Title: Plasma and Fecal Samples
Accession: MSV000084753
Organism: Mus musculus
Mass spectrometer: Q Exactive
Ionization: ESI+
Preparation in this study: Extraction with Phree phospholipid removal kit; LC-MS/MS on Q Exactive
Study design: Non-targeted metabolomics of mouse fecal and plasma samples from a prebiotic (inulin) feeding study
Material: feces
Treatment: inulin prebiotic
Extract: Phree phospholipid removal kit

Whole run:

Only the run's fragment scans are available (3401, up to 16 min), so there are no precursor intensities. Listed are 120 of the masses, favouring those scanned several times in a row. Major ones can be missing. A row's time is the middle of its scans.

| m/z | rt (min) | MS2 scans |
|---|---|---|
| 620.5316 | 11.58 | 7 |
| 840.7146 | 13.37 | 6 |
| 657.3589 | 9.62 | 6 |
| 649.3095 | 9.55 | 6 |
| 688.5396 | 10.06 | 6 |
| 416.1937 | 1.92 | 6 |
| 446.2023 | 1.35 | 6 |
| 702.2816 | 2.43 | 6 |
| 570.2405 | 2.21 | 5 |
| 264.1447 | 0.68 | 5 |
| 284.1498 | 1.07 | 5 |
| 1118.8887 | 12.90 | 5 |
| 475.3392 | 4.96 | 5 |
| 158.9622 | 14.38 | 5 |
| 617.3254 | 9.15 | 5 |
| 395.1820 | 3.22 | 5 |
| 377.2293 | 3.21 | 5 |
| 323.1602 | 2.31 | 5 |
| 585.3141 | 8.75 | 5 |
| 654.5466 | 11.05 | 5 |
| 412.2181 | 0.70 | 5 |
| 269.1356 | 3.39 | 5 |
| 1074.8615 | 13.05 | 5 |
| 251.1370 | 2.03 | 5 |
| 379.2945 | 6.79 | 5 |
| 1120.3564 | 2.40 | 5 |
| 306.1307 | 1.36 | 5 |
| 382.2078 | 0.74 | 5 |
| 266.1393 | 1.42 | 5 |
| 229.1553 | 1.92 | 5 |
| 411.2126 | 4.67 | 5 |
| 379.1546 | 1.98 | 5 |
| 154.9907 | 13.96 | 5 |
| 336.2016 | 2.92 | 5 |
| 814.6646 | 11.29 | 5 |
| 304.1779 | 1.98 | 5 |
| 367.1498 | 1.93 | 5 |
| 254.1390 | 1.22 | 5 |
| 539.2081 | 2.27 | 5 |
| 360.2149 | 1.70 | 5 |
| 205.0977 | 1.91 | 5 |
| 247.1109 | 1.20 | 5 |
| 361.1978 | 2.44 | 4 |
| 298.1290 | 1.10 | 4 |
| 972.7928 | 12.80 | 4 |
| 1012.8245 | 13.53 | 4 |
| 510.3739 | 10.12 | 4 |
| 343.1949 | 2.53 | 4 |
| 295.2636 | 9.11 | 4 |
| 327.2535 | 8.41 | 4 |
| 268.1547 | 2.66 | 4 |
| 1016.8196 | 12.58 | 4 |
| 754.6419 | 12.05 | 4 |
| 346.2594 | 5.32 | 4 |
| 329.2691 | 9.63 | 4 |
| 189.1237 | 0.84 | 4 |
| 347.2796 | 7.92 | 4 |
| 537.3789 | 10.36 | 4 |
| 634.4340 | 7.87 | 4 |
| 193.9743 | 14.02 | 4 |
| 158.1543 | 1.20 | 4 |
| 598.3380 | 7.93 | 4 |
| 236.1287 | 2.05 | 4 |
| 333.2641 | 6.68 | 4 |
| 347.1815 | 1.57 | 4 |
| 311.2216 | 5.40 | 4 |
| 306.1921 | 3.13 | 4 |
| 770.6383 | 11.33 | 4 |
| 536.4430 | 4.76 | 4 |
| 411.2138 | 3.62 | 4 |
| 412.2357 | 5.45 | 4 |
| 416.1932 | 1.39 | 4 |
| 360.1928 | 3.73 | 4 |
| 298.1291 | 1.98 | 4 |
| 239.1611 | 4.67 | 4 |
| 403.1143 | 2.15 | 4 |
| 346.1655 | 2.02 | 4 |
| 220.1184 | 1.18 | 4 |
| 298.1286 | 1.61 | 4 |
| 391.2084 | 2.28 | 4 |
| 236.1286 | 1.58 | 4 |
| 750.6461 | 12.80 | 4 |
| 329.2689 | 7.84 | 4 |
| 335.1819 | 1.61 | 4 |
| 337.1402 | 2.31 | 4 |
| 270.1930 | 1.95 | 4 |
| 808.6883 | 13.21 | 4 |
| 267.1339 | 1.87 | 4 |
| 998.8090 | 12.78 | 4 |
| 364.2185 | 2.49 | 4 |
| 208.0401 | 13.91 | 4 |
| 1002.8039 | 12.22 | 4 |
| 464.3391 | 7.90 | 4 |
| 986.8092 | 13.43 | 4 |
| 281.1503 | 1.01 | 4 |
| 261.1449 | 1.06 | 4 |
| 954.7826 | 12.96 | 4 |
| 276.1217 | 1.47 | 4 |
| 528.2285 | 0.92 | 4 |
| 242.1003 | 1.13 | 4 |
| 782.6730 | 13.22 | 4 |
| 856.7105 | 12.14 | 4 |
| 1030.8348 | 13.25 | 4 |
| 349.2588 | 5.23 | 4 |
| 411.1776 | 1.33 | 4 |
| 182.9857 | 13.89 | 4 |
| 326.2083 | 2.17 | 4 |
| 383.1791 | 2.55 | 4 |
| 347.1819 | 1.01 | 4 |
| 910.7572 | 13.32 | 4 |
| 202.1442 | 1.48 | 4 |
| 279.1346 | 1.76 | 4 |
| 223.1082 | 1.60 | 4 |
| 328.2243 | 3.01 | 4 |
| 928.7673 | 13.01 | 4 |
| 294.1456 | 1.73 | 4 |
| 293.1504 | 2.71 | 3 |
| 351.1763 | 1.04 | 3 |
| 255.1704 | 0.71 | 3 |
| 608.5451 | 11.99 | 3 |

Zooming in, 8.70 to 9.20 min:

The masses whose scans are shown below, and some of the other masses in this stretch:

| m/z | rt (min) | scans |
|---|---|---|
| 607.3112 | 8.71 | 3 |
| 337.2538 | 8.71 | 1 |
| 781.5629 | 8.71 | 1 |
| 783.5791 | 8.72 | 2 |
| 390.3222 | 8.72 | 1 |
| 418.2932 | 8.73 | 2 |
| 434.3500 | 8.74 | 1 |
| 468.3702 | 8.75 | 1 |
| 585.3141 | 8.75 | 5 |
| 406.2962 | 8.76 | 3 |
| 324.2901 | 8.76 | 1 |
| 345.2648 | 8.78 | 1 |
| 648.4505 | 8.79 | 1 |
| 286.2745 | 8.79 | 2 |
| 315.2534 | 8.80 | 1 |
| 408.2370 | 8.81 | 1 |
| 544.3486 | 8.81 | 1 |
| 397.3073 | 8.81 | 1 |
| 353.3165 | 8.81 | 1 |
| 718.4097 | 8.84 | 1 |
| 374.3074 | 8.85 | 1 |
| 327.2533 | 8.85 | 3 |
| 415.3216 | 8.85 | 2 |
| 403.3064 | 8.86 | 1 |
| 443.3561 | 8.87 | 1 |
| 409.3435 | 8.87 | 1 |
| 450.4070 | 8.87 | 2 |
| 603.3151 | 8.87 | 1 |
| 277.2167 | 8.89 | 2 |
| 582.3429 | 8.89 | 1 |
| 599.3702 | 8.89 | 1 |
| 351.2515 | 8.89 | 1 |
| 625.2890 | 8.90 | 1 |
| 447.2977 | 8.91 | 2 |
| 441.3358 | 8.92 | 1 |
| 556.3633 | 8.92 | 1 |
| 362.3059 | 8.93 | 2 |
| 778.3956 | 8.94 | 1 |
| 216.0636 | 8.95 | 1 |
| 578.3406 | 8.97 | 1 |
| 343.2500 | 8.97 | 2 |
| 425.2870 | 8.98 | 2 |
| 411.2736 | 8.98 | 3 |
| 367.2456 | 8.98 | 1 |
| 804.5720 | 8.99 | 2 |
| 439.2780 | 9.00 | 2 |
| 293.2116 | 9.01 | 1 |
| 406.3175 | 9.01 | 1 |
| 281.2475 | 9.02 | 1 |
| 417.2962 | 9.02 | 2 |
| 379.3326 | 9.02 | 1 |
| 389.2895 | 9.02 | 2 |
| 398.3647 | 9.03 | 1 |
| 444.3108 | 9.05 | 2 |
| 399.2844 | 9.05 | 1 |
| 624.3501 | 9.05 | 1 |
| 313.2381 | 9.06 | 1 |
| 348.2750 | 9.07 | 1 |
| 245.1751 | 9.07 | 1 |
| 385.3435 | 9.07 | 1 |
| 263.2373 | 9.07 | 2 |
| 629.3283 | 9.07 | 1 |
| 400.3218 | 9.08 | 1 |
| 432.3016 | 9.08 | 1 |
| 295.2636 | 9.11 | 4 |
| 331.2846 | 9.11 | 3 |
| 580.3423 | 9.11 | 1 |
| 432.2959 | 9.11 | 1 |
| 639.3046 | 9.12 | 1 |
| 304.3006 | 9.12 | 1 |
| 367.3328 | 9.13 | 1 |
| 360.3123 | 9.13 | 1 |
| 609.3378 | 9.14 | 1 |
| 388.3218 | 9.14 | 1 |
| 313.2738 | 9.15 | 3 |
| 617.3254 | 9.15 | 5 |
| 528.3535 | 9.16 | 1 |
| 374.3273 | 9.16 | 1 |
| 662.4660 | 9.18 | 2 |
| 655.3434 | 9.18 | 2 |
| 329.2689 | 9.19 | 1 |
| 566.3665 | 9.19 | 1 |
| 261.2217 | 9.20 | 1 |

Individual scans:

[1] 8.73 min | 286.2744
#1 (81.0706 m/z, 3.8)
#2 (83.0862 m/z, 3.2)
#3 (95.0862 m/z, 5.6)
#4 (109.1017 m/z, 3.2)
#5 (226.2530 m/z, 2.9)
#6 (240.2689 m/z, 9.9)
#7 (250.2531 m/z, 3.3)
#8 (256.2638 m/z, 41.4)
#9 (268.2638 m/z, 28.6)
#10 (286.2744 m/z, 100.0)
The ion is C17H36NO2+. (p = 1.00).
Fragment ions: 286.2744 C17H36NO2+ (precursor); 268.2638 C17H34NO+ loss of H2O; 256.2638 C16H34NO+ loss of CH2O; 250.2531 C17H32N+ loss of 2 H2O; 240.2689 C16H34N+ loss of CH2O2; 226.2530 C15H32N+ loss of C2H4O2; 109.1017 C8H13+; 95.0862 C7H11+; 83.0862 C6H11+; 81.0706 C6H9+

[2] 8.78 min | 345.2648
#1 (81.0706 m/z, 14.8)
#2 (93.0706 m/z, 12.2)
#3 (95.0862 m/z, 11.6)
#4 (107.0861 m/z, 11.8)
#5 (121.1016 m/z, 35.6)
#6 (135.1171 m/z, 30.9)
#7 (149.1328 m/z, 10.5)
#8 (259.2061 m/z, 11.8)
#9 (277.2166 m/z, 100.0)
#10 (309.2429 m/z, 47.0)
A weak lead: FA 18:1;O3 methyl ester, C19H36O5, [M+H]+. (p = 0.51).
Fragment ions: 309.2429 C19H33O3+ loss of 2 H2O; 277.2166 C18H29O2+; 259.2061 C18H27O+; 149.1328 C11H17+; 135.1171 C10H15+; 121.1016 C9H13+; 107.0861 C8H11+; 95.0862 C7H11+; 93.0706 C7H9+; 81.0706 C6H9+

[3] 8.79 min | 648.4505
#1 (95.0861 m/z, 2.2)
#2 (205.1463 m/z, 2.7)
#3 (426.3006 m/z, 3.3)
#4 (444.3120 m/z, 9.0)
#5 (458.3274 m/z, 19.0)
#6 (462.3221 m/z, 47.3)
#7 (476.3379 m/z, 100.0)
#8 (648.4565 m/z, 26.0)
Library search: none. Formula candidates: C37H62NO8+ 0.19.

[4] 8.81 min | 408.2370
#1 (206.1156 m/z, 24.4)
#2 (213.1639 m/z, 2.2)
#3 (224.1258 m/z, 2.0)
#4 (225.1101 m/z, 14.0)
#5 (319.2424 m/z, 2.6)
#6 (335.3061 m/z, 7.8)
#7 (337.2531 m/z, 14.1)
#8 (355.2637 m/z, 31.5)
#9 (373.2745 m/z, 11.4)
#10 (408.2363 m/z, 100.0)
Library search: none. Formula: undetermined.

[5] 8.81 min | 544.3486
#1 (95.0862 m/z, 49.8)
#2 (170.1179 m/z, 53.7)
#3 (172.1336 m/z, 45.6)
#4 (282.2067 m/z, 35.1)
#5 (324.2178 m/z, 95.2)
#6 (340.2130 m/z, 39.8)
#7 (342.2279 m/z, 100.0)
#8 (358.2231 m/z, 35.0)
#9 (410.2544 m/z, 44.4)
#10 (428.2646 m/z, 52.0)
Ion C28H50NO9+, likely [M+H]+ of C28H49NO9; structure open. (p = 0.82).
Fragment ions: 428.2646 C22H38NO7+; 410.2544 C22H36NO6+; 358.2231 C18H32NO6+; 342.2279 C18H32NO5+; 340.2130 C18H30NO5+; 324.2178 C18H30NO4+; 282.2067 C16H28NO3+; 172.1336 C9H18NO2+; 170.1179 C9H16NO2+; 95.0862 C7H11+

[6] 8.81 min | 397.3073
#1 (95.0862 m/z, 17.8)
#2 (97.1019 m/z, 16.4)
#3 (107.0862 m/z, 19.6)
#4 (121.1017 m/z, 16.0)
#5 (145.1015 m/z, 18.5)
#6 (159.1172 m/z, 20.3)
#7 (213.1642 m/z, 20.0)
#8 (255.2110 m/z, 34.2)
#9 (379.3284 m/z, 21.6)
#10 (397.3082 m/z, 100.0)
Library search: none. Formula: undetermined. Low-mass fragments fit 159.1172 C12H15+, 145.1015 C11H13+, 121.1017 C9H13+, 107.0862 C8H11+, 97.1019 C7H13+, 95.0862 C7H11+.

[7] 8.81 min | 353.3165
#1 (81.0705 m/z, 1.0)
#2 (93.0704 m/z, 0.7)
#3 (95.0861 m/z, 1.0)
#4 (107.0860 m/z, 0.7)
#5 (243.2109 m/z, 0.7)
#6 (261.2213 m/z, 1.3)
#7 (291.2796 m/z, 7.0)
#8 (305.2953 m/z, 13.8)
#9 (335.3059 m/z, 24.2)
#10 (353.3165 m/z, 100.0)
Ion C21H41N2O2+, likely [M+H]+ of C21H40N2O2; structure open. (p = 0.70).
Fragment ions: 353.3165 C21H41N2O2+ (precursor); 335.3059 C21H39N2O+ loss of H2O; 305.2953 C20H37N2+ loss of CH4O2; 291.2796 C19H35N2+ loss of C2H6O2; 261.2213 C18H29O+; 95.0861 C7H11+; 81.0705 C6H9+

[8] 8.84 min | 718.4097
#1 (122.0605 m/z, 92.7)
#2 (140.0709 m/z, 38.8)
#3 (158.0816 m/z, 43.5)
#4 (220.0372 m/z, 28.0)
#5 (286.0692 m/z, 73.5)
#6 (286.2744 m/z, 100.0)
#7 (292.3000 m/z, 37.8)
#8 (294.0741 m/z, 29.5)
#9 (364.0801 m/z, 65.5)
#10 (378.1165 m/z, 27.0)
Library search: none. Formula candidates: C39H61NO9P+ 0.13. Low-mass fragments fit 158.0816 C7H12NO3+, 140.0709 C7H10NO2+, 122.0605 C7H8NO+.

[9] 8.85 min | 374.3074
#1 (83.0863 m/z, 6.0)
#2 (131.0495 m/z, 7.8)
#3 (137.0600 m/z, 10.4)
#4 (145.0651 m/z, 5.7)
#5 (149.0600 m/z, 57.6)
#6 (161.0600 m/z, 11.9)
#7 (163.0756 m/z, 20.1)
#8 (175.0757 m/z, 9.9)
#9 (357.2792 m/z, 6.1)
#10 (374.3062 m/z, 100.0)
Best ion formula, uncertain: C24H40NO2+. (p = 0.79).
Fragment ions: 374.3062 C24H40NO2+ (precursor); 357.2792 C24H37O2+ loss of NH3; 175.0757 C11H11O2+; 163.0756 C10H11O2+; 161.0600 C10H9O2+; 149.0600 C9H9O2+; 145.0651 C10H9O+; 137.0600 C8H9O2+; 131.0495 C9H7O+; 83.0863 C6H11+

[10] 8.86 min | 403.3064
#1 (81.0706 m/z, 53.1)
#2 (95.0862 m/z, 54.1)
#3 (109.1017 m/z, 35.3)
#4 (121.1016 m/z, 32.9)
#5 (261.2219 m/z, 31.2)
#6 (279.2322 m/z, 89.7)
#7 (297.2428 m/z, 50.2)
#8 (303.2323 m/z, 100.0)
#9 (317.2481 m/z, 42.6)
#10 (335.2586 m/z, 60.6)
Ion C22H43O6+, likely [M+H]+ of C22H42O6; structure open. (p = 0.76).
Fragment ions: 335.2586 C21H35O3+; 317.2481 C21H33O2+; 303.2323 C20H31O2+; 297.2428 C18H33O3+; 121.1016 C9H13+; 109.1017 C8H13+; 95.0862 C7H11+; 81.0706 C6H9+

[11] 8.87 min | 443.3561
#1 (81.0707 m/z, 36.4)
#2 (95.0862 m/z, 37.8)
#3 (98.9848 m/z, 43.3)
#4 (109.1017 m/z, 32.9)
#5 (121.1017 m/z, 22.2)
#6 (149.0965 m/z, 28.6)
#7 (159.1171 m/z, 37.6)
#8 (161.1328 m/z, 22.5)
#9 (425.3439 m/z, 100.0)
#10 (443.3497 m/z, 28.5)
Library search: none. Formula: undetermined. Low-mass fragments fit 161.1328 C12H17+, 159.1171 C12H15+, 149.0965 C10H13O+, 121.1017 C9H13+, 109.1017 C8H13+, 95.0862 C7H11+, 81.0707 C6H9+.

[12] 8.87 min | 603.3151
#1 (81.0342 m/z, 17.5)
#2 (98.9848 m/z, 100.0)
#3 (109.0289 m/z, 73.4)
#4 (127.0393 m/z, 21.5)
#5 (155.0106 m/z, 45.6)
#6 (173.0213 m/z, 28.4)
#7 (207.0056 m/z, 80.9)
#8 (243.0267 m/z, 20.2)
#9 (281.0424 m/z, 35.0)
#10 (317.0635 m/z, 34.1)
Best ion formula, uncertain: C26H52O13P+. (p = 0.54).
Fragment ions: 317.0635 C9H18O10P+; 281.0424 C9H14O8P+; 243.0267 C6H12O8P+; 207.0056 C6H8O6P+; 173.0213 C3H10O6P+; 155.0106 C3H8O5P+; 127.0393 C6H7O3+; 109.0289 C6H5O2+; 98.9848 H4O4P+; 81.0342 C5H5O+

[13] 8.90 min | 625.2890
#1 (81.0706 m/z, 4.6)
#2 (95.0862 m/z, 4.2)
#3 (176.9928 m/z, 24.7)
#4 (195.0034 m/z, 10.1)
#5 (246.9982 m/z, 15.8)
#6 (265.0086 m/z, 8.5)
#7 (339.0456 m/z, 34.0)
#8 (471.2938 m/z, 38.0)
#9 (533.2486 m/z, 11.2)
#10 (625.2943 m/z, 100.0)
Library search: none. Formula: undetermined. Low-mass fragments fit 95.0862 C7H11+, 81.0706 C6H9+.

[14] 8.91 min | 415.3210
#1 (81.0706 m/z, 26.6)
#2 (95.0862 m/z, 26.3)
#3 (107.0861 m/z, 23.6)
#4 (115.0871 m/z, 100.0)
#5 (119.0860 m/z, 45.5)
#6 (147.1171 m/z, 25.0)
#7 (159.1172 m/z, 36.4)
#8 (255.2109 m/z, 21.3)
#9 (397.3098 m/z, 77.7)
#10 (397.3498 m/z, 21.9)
The ion is C27H43O3+. (p = 0.98). Class: Steroids and steroid derivatives.
Structure candidates for C27H46O5 [M+H-2H2O]+, most likely first: 7% CCCOC(=O)CCC(C)C1CCC2C3C(O)CC4CC(O)CCC4(C)C3CC(O)C12C; 7% CC(C)OC(=O)CCC(C)C1CCC2C3C(O)C(O)C4CC(O)CCC4(C)C3CCC12C; 6% CC(CCC(=O)OCCCO)C1CCC2C3C(O)CC4CC(O)CCC4(C)C3CCC12C; 80% other
Fragment ions: 397.3098 C27H41O2+ loss of H2O; 255.2109 C19H27+; 159.1172 C12H15+; 147.1171 C11H15+; 119.0860 C9H11+; 107.0861 C8H11+; 95.0862 C7H11+; 81.0706 C6H9+

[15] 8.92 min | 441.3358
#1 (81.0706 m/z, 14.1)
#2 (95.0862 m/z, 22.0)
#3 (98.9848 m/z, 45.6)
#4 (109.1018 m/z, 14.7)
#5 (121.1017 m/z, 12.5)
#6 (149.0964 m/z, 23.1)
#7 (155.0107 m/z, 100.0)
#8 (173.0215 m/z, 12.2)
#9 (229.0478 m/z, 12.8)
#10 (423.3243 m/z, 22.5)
The ion is C29H45O3+. This scan alone may not settle the call. Some main peaks are unassigned, so the spectrum may be mixed.

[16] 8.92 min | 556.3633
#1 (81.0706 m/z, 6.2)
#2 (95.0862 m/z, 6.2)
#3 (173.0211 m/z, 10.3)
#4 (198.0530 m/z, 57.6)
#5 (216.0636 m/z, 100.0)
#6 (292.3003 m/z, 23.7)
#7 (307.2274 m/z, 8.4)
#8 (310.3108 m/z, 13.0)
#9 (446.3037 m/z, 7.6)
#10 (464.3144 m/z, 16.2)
Best ion formula, uncertain: C33H50NO6+. Another ion of the same compound would help confirm this. (p = 0.64).
Fragment ions: 464.3144 C27H44O6+•; 310.3108 C20H40NO+; 307.2274 C19H31O3+; 292.3003 C20H38N+; 216.0636 C9H12O6+•; 198.0530 C9H10O5+•; 95.0862 C7H11+; 81.0706 C6H9+

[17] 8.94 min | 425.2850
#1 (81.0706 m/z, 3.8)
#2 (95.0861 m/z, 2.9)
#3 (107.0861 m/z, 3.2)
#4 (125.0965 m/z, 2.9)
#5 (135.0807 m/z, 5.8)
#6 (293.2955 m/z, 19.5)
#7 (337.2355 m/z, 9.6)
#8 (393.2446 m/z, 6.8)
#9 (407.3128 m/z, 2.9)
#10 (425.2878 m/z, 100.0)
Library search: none. Formula: undetermined. Low-mass fragments fit 135.0807 C9H11O+, 125.0965 C8H13O+, 107.0861 C8H11+, 95.0861 C7H11+, 81.0706 C6H9+.

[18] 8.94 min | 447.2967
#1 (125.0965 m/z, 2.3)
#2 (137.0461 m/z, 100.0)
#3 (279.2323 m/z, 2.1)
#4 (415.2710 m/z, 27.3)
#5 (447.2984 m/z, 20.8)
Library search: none. Formula candidates: C24H39N4O4+ 0.35; C24H47O3S2+ 0.10. Precursor loses CH4O to 415.2710. Low-mass fragments fit 137.0461 C5H5N4O+.

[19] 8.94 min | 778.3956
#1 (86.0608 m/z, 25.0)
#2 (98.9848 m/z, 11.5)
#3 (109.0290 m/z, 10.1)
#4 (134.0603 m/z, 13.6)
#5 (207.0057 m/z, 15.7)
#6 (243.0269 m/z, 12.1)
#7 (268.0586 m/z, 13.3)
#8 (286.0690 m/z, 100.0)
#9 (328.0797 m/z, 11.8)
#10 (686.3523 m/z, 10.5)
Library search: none. Formula: undetermined. Low-mass fragments fit 109.0290 C6H5O2+, 86.0608 C4H8NO+.

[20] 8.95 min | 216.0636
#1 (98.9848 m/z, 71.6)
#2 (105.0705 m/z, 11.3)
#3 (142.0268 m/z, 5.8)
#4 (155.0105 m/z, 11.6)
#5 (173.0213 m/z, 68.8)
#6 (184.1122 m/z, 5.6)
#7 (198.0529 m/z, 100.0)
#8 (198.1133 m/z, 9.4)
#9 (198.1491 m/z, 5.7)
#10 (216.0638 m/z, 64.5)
Tentatively glycerol-3-phosphoethanolamine, NCCOP(=O)(O)OCC(O)CO (C5H14NO6P, [M+H]+). (p = 0.59). Class: Glycerophospholipids.
Structure candidates for C5H14NO6P [M+H]+, most likely first: 59% glycerol-3-phosphoethanolamine, NCCOP(=O)(O)OCC(O)CO; 41% other
Fragment ions: 216.0638 C5H15NO6P+ (precursor); 198.0529 C5H13NO5P+ loss of H2O; 173.0213 C3H10O6P+ loss of C2H5N; 155.0105 C3H8O5P+ loss of C2H7NO; 142.0268 C2H9NO4P+ loss of C3H6O2; 98.9848 H4O4P+

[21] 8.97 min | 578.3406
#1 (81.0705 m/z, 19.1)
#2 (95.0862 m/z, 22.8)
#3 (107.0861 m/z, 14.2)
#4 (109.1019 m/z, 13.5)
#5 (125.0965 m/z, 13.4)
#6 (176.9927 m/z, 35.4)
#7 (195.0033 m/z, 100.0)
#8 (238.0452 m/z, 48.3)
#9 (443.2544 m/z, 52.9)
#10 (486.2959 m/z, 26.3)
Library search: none. Formula: undetermined. Low-mass fragments fit 125.0965 C8H13O+, 109.1019 C8H13+, 107.0861 C8H11+, 95.0862 C7H11+, 81.0705 C6H9+.

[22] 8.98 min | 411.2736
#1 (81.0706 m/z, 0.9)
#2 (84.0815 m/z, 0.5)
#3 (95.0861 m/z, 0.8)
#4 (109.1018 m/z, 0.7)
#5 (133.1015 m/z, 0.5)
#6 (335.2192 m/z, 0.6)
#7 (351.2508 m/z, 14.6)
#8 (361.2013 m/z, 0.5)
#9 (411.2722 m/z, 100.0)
Ion C21H40NaO6+, likely [M+Na]+ of C21H40O6; structure open. (p = 0.99).
Fragment ions: 411.2722 C21H40NaO6+ (precursor); 351.2508 C19H36NaO4+ loss of C2H4O2; 335.2192 C18H32NaO4+ loss of C3H8O2; 109.1018 C8H13+; 95.0861 C7H11+; 81.0706 C6H9+

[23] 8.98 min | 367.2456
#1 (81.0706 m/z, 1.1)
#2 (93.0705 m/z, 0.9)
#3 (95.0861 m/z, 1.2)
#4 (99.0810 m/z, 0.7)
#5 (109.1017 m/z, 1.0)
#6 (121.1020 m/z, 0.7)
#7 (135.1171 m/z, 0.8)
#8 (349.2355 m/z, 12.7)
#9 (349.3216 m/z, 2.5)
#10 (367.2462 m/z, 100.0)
Likely bempedoic acid, CC(C)(CCCCCC(O)CCCCCC(C)(C)C(=O)O)C(=O)O or a close isomer (C19H36O5, [M+Na]+). (p = 0.72). Class: Fatty Acyls.
Fragment ions: 367.2462 C19H36NaO5+ (precursor); 349.2355 C19H34NaO4+ loss of H2O; 135.1171 C10H15+; 121.1020 C9H13+; 109.1017 C8H13+; 99.0810 C6H11O+; 95.0861 C7H11+; 93.0705 C7H9+; 81.0706 C6H9+

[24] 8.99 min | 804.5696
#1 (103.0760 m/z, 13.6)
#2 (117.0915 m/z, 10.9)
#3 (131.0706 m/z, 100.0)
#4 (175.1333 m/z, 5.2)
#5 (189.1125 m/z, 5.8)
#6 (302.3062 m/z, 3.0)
Ion C39H82NO15+, likely [M+NH4]+ of C39H78O15; structure open. (p = 0.77).
Structure candidates for C39H78O15 [M+NH4]+, most likely first: 7% CC(O)COC(C)COC(C)COC(C)COC(C)COC(C)COC(C)COC(C)COC(C)COC(C)COC(C)COC(C)COC(C)C(=O)O (in silico); 6% CC(O)COC(C)COC(C)COC(C)COC(C)COC(C)COC(C)COC(C)COC(C)COC(C)COC(C)COC(C)COCCC(=O)O; 87% other
Fragment ions: 189.1125 C9H17O4+; 175.1333 C9H19O3+; 131.0706 C6H11O3+; 117.0915 C6H13O2+; 103.0760 C5H11O2+

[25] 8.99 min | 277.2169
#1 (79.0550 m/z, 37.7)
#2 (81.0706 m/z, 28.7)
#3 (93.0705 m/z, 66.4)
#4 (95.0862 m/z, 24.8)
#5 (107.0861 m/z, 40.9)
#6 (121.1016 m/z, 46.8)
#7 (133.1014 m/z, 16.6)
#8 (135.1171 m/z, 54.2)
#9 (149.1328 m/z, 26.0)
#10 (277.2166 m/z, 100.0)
The ion is C18H29O2+. Possibly formed in the source. (p = 1.00).
Fragment ions: 277.2166 C18H29O2+ (precursor); 149.1328 C11H17+; 135.1171 C10H15+; 133.1014 C10H13+; 121.1016 C9H13+; 107.0861 C8H11+; 95.0862 C7H11+; 93.0705 C7H9+; 81.0706 C6H9+; 79.0550 C6H7+

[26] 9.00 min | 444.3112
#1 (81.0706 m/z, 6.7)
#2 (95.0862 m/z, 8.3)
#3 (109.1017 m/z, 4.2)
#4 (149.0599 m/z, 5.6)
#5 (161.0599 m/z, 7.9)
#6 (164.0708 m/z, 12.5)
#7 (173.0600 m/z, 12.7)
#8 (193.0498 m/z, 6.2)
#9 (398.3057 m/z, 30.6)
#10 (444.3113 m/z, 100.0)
The ion is C27H42NO4+. (p = 0.97).
Fragment ions: 444.3113 C27H42NO4+ (precursor); 398.3057 C26H40NO2+ loss of CH2O2; 193.0498 C10H9O4+; 173.0600 C11H9O2+; 164.0708 C9H10NO2+; 161.0599 C10H9O2+; 149.0599 C9H9O2+; 109.1017 C8H13+; 95.0862 C7H11+; 81.0706 C6H9+

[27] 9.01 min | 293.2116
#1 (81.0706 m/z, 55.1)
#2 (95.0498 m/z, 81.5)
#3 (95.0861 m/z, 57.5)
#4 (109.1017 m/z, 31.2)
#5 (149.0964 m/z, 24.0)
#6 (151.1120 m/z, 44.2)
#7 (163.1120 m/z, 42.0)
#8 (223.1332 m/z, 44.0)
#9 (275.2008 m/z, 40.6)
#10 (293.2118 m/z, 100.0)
The ion is C18H29O3+. (p = 1.00). Class: Fatty Acyls.
Fragment ions: 293.2118 C18H29O3+ (precursor); 275.2008 C18H27O2+ loss of H2O; 223.1332 C13H19O3+ loss of C5H10; 163.1120 C11H15O+; 151.1120 C10H15O+; 149.0964 C10H13O+; 109.1017 C8H13+; 95.0861 C7H11+; 95.0498 C6H7O+; 81.0706 C6H9+

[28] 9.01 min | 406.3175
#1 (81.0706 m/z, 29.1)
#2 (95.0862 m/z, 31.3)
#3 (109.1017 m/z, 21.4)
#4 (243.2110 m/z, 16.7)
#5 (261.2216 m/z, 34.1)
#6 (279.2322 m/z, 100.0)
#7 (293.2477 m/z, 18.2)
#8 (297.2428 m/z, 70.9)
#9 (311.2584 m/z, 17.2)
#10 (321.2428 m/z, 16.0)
Comes out with scan 22, and the two masses fit one molecule, C21H40O6, as [M+Na]+ there and [M+NH4]+ here. So this ion is probably C21H44NO6+.
Fragment ions: 321.2428 C20H33O3+; 311.2584 C19H35O3+; 297.2428 C18H33O3+; 293.2477 C19H33O2+; 279.2322 C18H31O2+; 261.2216 C18H29O+; 243.2110 C18H27+; 109.1017 C8H13+; 95.0862 C7H11+; 81.0706 C6H9+

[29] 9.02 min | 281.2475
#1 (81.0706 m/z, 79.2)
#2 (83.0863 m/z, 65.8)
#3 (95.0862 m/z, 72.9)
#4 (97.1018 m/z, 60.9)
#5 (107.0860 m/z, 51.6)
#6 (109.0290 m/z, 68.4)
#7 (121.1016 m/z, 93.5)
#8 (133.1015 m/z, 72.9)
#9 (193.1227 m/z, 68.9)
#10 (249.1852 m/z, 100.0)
The ion is C18H33O2+. (p = 1.00).
Fragment ions: 133.1015 C10H13+; 121.1016 C9H13+; 107.0860 C8H11+; 97.1018 C7H13+; 95.0862 C7H11+; 83.0863 C6H11+; 81.0706 C6H9+

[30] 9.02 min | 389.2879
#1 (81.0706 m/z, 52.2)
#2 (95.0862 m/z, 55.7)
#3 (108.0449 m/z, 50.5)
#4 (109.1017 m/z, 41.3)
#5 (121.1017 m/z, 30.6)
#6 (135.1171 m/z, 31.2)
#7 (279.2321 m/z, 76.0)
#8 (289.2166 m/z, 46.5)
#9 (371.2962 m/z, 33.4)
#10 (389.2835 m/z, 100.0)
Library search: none. Formula: undetermined. Low-mass fragments fit 135.1171 C10H15+, 121.1017 C9H13+, 109.1017 C8H13+, 108.0449 C6H6NO+, 95.0862 C7H11+, 81.0706 C6H9+.

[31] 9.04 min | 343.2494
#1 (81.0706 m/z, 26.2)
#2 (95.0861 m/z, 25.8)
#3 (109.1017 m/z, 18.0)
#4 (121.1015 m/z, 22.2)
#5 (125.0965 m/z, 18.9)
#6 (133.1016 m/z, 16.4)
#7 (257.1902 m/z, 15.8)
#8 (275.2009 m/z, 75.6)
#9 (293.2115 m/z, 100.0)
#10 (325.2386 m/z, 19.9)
Ion C19H35O5+, likely [M+H]+ of C19H34O5; structure open. (p = 0.89).
Structure candidates for C19H34O5 [M+H]+, most likely first: 9% 13-Hydroxy-9-methoxy-10-oxo-11-octadecenoic acid, CCCCCC(O)C=CC(=O)C(CCCCCCCC(=O)O)OC; 91% other
Fragment ions: 325.2386 C19H33O4+ loss of H2O; 293.2115 C18H29O3+; 275.2009 C18H27O2+; 257.1902 C18H25O+; 133.1016 C10H13+; 125.0965 C8H13O+; 121.1015 C9H13+; 109.1017 C8H13+; 95.0861 C7H11+; 81.0706 C6H9+

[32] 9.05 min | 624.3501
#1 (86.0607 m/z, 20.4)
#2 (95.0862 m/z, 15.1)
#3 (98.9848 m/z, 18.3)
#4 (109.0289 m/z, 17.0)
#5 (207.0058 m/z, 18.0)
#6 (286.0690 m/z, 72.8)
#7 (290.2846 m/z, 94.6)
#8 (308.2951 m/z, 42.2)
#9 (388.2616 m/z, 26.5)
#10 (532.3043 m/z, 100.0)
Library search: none. Formula candidates: C29H55NO11P+ 0.62; C27H56NNaO11P+ 0.11; C34H51NNaO8+ 0.08. If right, neutral C29H54NO11P, [M+H]+. Under C29H55NO11P+: assigned ions: 532.3043 C26H47NO8P+, 388.2616 C20H39NO4P+, 308.2951 C20H38NO+, 290.2846 C20H36N+, 286.0690 C8H17NO8P+, 207.0058 C6H8O6P+, 109.0289 C6H5O2+, 98.9848 H4O4P+, 95.0862 C7H11+, 86.0607 C4H8NO+.

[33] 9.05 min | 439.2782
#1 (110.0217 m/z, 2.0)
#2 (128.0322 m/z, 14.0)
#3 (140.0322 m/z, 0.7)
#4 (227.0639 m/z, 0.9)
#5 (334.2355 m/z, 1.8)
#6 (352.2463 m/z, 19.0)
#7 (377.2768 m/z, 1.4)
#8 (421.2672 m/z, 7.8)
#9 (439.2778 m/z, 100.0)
Ion C21H40N2NaO6+, likely [M+Na]+ of C21H40N2O6; structure open. (p = 0.99). Class: Carboxylic acids and derivatives.
Structure candidates for C21H40N2O6 [M+Na]+, most likely first: 7% CCCCCCCCCCCCCC(O)CC(=O)NCC(=O)NC(CO)C(=O)O (in silico); 5% CC(C)CCCCCCCCCCC(O)CC(=O)NCC(=O)NC(CO)C(=O)O (in silico); 88% other
Fragment ions: 439.2778 C21H40N2NaO6+ (precursor); 421.2672 C21H38N2NaO5+ loss of H2O; 377.2768 C20H38N2NaO3+ loss of CH2O3; 352.2463 C18H35NNaO4+ loss of C3H5NO2; 334.2355 C18H33NNaO3+; 227.0639 C7H12N2NaO5+; 128.0322 C3H7NNaO3+; 110.0217 C3H5NNaO2+

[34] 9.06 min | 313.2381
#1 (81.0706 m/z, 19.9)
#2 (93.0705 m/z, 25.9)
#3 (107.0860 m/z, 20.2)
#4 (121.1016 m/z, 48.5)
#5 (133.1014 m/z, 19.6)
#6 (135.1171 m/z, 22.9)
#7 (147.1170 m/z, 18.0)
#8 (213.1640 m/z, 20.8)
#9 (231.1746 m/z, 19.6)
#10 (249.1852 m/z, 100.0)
[M+H]+ of C18H32O4; a weak lead is dimethyl (E)-hexadec-7-enedioate, COC(=O)CCCCCC=CCCCCCCCC(=O)OC or something close to it. (p = 0.51).
Structure candidates for C18H32O4 [M+H]+, most likely first: 35% dimethyl (E)-hexadec-7-enedioate, COC(=O)CCCCCC=CCCCCCCCC(=O)OC; 65% other
Fragment ions: 249.1852 C16H25O2+; 231.1746 C16H23O+; 213.1640 C16H21+; 147.1170 C11H15+; 135.1171 C10H15+; 133.1014 C10H13+; 121.1016 C9H13+; 107.0860 C8H11+; 93.0705 C7H9+; 81.0706 C6H9+

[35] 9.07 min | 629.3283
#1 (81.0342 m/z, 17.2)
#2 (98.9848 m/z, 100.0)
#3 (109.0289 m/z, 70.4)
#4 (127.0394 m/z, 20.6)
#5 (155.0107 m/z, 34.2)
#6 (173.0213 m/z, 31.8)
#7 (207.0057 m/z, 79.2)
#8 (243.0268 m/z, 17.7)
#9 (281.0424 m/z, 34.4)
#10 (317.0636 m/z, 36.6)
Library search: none. Formula candidates: C28H54O13P+ 0.28; C33H50NaO10+ 0.11. Low-mass fragments fit 127.0394 C6H7O3+, 109.0289 C6H5O2+, 81.0342 C5H5O+.

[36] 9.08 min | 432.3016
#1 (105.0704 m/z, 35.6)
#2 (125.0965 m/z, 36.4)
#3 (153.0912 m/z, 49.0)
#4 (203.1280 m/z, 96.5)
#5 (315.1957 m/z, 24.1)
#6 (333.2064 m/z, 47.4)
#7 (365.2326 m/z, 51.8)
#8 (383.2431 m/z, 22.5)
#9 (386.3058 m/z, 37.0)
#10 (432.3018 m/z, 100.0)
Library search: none. Formula: undetermined. Low-mass fragments fit 125.0965 C8H13O+, 105.0704 C8H9+.

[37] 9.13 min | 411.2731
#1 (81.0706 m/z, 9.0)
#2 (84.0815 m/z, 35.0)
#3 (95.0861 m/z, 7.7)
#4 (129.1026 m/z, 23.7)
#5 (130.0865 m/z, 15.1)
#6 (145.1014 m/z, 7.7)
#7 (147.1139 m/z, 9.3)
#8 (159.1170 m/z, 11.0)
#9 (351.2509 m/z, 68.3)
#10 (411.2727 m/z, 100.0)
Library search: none. Formula: undetermined. Low-mass fragments fit 159.1170 C12H15+, 145.1014 C11H13+, 130.0865 C6H12NO2+, 129.1026 C6H13N2O+, 95.0861 C7H11+, 84.0815 C5H10N+, 81.0706 C6H9+. Often a marker: 84.0815 (lysine or pipecolate immonium); isomers are possible.

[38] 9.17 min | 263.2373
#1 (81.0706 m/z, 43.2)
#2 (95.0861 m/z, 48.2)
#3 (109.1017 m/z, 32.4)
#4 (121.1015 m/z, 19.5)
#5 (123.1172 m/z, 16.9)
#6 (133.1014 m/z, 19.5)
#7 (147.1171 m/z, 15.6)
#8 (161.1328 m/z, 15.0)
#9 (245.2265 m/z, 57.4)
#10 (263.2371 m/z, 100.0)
The ion is C18H31O+. (p = 1.00). Class: Fatty Acyls. Possibly formed in the source.
Fragment ions: 263.2371 C18H31O+ (precursor); 245.2265 C18H29+ loss of H2O; 161.1328 C12H17+; 147.1171 C11H15+; 133.1014 C10H13+; 123.1172 C9H15+; 121.1015 C9H13+; 109.1017 C8H13+; 95.0861 C7H11+; 81.0706 C6H9+

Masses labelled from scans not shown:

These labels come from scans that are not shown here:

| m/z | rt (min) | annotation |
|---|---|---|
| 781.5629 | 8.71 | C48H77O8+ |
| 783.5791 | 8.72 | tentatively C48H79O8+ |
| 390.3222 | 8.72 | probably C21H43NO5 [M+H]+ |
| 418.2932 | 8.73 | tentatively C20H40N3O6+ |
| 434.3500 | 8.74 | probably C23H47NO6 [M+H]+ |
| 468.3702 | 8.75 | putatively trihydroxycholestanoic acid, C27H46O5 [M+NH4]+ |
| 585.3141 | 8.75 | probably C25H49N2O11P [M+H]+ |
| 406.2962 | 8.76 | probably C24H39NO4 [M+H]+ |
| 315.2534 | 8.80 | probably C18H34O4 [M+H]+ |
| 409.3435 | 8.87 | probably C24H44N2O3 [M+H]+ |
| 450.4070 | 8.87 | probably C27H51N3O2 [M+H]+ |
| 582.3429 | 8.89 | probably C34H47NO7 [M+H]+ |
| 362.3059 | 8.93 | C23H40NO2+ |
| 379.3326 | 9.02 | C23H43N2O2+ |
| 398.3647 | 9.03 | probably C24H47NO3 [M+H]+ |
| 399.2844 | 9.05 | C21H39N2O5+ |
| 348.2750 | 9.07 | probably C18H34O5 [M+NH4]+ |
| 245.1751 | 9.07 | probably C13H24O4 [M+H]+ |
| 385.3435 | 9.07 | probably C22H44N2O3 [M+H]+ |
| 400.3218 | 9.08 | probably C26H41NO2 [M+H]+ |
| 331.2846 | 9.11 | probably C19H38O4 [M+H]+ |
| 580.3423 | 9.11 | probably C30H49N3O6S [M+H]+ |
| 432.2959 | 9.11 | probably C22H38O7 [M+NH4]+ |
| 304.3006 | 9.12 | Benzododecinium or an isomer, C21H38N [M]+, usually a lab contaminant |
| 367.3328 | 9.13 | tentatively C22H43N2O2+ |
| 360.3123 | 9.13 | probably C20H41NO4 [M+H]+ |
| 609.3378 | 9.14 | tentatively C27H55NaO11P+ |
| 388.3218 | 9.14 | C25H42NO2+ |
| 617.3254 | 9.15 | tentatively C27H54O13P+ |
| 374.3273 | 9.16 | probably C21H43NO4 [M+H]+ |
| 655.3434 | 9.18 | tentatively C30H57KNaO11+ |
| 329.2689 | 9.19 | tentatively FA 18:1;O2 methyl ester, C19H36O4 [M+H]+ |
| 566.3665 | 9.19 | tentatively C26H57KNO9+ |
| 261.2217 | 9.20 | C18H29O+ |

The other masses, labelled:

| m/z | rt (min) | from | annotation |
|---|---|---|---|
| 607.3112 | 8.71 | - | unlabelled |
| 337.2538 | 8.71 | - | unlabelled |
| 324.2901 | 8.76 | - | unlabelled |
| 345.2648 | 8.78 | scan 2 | tentatively FA 18:1;O3 methyl ester, C19H36O5 [M+H]+ |
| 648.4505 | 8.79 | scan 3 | unlabelled |
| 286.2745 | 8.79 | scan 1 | C17H36NO2+ |
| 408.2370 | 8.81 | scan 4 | unlabelled |
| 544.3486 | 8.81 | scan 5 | probably C28H49NO9 [M+H]+ |
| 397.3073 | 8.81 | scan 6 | unlabelled |
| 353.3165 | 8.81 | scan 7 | probably C21H40N2O2 [M+H]+ |
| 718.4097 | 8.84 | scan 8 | unlabelled |
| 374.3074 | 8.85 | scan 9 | tentatively C24H40NO2+ |
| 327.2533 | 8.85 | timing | probably [M+H-H2O]+ of the molecule that gives 345.2648 (tentatively FA 18:1;O3 methyl ester) |
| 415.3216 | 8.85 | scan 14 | C27H43O3+ |
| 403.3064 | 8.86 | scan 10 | probably C22H42O6 [M+H]+ |
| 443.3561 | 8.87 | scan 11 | unlabelled |
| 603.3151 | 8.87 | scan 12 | tentatively C26H52O13P+ |
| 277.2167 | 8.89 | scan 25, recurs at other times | C18H29O2+ (perhaps background, or a peak's tail) |
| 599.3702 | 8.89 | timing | probably [M+NH4]+ of the molecule that gives 582.3429 (C34H47NO7) |
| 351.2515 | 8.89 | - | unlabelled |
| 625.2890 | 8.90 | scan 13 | unlabelled |
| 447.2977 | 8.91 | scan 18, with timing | probably [M+K]+ of the molecule that gives 409.3435 (C24H44N2O3) |
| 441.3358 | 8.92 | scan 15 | probably C29H45O3+ (the spectrum may be mixed) |
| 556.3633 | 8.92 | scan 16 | tentatively C33H50NO6+ |
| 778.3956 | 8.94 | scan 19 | unlabelled |
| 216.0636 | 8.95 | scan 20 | tentatively glycerol-3-phosphoethanolamine, C5H14NO6P [M+H]+ |
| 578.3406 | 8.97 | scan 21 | unlabelled |
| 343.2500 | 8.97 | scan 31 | probably C19H34O5 [M+H]+ |
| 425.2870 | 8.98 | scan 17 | unlabelled |
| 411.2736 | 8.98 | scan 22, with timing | probably [M+Na]+ of the molecule that gives 406.3175 (C21H40O6) |
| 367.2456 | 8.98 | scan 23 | likely bempedoic acid or an isomer, C19H36O5 [M+Na]+ |
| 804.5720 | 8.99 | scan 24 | probably C39H78O15 [M+NH4]+ |
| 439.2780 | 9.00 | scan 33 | probably C21H40N2O6 [M+Na]+ |
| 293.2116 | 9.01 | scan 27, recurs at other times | C18H29O3+ (perhaps background, or a peak's tail) |
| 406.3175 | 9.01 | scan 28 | probably C21H40O6 [M+NH4]+ |
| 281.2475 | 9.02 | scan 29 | C18H33O2+ |
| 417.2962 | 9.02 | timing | probably [M+H]+ of the molecule that gives 439.2780 (C21H40N2O6) |
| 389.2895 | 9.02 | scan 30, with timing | probably [M+H]+ of the molecule that gives 406.3175 (C21H40O6) |
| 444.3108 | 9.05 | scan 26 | C27H42NO4+ |
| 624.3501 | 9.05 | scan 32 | unlabelled |
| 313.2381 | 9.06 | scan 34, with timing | tentatively dimethyl (E)-hexadec-7-enedioate or an isomer, C18H32O4 [M+H]+, though it may just be [M+H-H2O]+ of the molecule that gives 348.2750 (C18H34O5) |
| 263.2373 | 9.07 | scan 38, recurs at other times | C18H31O+ (perhaps background, or a peak's tail) |
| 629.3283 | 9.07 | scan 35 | unlabelled |
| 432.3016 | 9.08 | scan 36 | unlabelled |
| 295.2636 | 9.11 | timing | probably [M+H-2H2O]+ of the molecule that gives 331.2846 (C19H38O4) |
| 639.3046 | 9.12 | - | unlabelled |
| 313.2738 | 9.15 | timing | probably [M+H-H2O]+ of the molecule that gives 331.2846 (C19H38O4) |
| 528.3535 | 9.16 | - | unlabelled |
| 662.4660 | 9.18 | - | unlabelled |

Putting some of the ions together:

- At 8.78 min, 2 masses probably come from one molecule, tentatively FA 18:1;O3 methyl ester (C19H36O5): 345.2648 [M+H]+ and 327.2533 [M+H-H2O]+.
- At 8.87 min, 2 masses probably come from one molecule, C24H44N2O3: 409.3435 [M+H]+ and 447.2977 [M+K]+.
- At 8.89 min, 2 masses probably come from one molecule, C34H47NO7: 582.3429 [M+H]+ and 599.3702 [M+NH4]+.
- At 9.00 min, 2 masses probably come from one molecule, C21H40N2O6: 439.2780 [M+Na]+ and 417.2962 [M+H]+.
- At 9.01 min, 3 masses probably come from one molecule, C21H40O6: 406.3175 [M+NH4]+, 389.2895 [M+H]+ and 411.2736 [M+Na]+.
- At 9.11 min, 3 masses probably come from one molecule, C19H38O4: 331.2846 [M+H]+, 313.2738 [M+H-H2O]+ and 295.2636 [M+H-2H2O]+.